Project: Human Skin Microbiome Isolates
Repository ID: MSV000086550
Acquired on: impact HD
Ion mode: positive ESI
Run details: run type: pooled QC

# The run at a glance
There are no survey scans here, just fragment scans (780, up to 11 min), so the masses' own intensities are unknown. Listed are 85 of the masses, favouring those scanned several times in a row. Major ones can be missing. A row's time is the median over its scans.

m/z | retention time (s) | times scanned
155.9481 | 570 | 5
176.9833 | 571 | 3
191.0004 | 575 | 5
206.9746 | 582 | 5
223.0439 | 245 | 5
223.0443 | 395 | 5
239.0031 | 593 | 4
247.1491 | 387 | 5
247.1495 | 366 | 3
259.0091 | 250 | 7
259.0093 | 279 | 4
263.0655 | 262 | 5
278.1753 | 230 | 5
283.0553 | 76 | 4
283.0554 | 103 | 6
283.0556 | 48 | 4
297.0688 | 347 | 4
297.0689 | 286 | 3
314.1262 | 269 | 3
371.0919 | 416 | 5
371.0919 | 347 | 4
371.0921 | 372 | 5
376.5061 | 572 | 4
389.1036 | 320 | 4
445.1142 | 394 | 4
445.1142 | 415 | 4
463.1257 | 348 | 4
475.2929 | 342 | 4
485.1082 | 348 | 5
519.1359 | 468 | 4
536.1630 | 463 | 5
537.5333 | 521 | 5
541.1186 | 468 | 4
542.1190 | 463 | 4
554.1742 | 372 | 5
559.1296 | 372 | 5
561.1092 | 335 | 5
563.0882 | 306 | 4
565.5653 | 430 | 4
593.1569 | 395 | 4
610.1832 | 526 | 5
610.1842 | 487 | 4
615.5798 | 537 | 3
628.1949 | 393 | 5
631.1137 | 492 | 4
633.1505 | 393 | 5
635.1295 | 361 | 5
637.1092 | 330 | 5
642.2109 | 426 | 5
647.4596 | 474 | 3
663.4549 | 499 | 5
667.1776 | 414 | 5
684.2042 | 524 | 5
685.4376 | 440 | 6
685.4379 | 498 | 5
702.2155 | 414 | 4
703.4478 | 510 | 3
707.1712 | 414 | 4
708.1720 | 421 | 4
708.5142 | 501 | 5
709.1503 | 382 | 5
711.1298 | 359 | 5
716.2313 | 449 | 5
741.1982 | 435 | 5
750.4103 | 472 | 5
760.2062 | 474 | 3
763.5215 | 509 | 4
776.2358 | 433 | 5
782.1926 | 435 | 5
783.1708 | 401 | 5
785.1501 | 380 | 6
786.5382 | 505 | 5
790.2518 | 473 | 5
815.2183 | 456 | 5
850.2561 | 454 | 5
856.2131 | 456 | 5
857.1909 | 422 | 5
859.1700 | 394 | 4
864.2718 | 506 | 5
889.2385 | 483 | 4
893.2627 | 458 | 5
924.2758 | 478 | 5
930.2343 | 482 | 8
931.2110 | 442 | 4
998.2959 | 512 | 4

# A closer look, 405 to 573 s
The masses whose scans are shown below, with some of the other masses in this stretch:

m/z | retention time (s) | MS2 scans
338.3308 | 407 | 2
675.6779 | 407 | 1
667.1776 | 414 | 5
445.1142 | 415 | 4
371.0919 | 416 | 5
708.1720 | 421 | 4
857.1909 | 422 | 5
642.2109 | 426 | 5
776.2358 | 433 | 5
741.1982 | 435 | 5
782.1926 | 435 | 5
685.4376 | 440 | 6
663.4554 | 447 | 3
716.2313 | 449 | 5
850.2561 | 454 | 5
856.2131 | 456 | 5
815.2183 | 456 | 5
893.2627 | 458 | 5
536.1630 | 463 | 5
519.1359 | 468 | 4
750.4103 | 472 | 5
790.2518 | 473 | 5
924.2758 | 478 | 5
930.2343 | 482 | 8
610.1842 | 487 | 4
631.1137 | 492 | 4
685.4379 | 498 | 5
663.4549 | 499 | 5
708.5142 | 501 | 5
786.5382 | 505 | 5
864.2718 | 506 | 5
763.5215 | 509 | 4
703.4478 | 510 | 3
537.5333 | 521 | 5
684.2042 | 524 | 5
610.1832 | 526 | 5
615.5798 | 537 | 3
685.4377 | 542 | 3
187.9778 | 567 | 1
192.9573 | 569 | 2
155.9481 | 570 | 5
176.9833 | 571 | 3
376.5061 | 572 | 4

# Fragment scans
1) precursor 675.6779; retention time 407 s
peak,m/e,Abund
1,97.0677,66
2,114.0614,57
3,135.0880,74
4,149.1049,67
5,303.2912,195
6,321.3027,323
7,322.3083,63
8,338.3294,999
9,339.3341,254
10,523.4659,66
Ranked ion formulas (unconfirmed): C44H87N2O2+ 0.12. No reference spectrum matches.

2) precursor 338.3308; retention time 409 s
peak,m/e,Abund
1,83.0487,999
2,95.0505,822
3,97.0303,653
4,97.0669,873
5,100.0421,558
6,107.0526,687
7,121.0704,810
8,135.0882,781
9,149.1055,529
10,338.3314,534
Fragments with one fitting formula: 83.0487 C5H7O+. No formula scored well. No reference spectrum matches.

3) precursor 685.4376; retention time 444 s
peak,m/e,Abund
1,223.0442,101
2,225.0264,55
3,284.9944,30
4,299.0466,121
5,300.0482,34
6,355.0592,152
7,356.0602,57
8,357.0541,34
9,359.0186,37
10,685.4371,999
Tentative composition C37H67O7P2+. This scan alone may not settle the call.

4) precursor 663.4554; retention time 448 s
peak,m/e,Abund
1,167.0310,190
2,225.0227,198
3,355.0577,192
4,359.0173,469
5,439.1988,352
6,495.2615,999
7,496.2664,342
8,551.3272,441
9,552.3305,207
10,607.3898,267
Ion formula C42H64O4P+; adduct and structure open. Some main peaks are unassigned, so the spectrum may be mixed.

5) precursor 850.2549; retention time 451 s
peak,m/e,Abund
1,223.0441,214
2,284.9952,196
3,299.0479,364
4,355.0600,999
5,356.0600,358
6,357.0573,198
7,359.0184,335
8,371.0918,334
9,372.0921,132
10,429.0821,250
Tentative composition C42H44NO18+. This ion alone may not settle the call. Confidence 0.75.
Assigned peaks: 429.0821 C21H17O10+; 372.0921 C15H18NO10+; 371.0918 C23H15O5+; 356.0600 C14H14NO10+; 223.0441 C7H11O8+

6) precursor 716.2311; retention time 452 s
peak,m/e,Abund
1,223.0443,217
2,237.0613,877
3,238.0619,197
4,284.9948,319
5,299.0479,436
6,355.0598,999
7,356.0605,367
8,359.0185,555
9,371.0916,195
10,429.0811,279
Ranked ion formulas (unconfirmed): C33H38N3O15+ 0.11. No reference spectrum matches.

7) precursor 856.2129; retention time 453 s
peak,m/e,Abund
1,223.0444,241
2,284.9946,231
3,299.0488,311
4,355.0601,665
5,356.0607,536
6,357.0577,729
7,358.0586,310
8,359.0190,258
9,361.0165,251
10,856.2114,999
Tentative composition C42H40NaO18+. What was isolated is the M+1 isotope of that ion. Confidence 0.83.

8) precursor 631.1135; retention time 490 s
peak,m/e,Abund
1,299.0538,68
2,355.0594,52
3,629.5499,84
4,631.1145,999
Likely inorganic or metal-containing ion. This scan alone may not settle the call. Confidence 0.78.

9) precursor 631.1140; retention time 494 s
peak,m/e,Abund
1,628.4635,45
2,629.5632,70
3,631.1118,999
Likely inorganic or metal-containing ion. This scan alone may not settle the call. Confidence 0.78.

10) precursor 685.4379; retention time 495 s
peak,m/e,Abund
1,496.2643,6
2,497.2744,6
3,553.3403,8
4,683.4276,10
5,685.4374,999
Ion formula C42H63NaO4P+; adduct and structure open. This ion alone may not settle the call.

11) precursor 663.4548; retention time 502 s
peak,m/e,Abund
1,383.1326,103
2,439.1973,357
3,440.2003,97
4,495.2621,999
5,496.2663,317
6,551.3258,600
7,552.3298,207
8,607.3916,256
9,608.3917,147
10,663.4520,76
Ion formula C42H64O4P+; adduct and structure open. This scan alone may not settle the call.

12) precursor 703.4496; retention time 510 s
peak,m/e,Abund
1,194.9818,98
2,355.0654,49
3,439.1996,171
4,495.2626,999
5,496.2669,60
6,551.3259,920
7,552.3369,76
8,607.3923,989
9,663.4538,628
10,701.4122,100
Tentative composition C42H65NaO5P+. Confidence 0.87.
Assigned peaks: 663.4538 C42H64O4P+ loss of HNaO; 607.3923 C38H56O4P+ loss of C4H9NaO; 551.3259 C32H49NaO4P+; 495.2626 C28H41NaO4P+; 439.1996 C24H33NaO4P+; 194.9818 C6H5NaO4P+

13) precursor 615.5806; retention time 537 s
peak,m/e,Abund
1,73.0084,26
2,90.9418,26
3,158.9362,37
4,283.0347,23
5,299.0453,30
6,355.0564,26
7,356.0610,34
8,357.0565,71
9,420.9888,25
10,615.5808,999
Tentative composition C38H76N2NaO2+. This scan alone may not settle the call.

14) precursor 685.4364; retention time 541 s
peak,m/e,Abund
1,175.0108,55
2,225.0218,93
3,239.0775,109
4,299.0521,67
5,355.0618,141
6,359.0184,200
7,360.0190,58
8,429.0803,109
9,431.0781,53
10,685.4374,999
Tentative composition C42H63NaO4P+. This ion alone may not settle the call.

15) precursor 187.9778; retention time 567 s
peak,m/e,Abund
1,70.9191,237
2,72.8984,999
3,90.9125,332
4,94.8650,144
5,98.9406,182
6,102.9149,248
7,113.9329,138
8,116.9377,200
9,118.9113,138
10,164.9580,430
Likely inorganic or metal-containing ion. Confidence 0.80.

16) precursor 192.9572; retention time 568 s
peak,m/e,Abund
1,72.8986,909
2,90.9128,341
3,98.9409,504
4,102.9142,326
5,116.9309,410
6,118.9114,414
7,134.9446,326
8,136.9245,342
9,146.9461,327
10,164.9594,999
Likely inorganic or metal-containing ion. Confidence 0.80.

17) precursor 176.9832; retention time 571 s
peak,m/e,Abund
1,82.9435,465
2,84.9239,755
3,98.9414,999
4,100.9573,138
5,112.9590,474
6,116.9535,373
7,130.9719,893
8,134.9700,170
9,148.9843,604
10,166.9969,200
Likely inorganic or metal-containing ion. Confidence 0.80.

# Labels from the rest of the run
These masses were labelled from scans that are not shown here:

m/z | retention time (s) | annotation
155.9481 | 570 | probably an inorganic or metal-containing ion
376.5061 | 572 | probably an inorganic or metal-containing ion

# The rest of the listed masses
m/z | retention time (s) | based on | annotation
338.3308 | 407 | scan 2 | unlabelled
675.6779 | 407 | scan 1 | unlabelled
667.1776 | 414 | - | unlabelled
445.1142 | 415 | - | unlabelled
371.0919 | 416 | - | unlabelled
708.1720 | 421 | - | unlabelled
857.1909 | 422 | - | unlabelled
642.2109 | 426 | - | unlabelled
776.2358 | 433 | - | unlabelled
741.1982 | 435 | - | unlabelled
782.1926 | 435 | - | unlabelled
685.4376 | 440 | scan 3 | tentatively C37H67O7P2+
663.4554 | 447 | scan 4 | probably C42H64O4P+ (the spectrum may be mixed)
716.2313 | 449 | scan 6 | unlabelled
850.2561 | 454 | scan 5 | tentatively C42H44NO18+
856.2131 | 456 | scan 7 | perhaps an isotope peak of C42H40NaO18+
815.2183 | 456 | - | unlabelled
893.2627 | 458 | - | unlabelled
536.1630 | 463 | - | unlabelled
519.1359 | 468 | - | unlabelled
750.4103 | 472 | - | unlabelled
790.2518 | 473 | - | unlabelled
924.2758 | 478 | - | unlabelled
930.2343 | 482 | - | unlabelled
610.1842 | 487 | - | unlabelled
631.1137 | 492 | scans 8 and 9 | probably an inorganic or metal-containing ion
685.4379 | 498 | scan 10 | probably C42H63NaO4P+
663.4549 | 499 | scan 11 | probably C42H64O4P+
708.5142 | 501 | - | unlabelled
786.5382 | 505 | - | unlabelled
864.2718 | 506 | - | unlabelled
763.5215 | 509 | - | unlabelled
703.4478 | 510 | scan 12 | tentatively C42H65NaO5P+
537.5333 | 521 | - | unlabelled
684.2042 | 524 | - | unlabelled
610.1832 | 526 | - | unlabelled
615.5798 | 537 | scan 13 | tentatively C38H76N2NaO2+
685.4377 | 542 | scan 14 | tentatively C42H63NaO4P+
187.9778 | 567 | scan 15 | probably an inorganic or metal-containing ion
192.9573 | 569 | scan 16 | probably an inorganic or metal-containing ion
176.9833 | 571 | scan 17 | probably an inorganic or metal-containing ion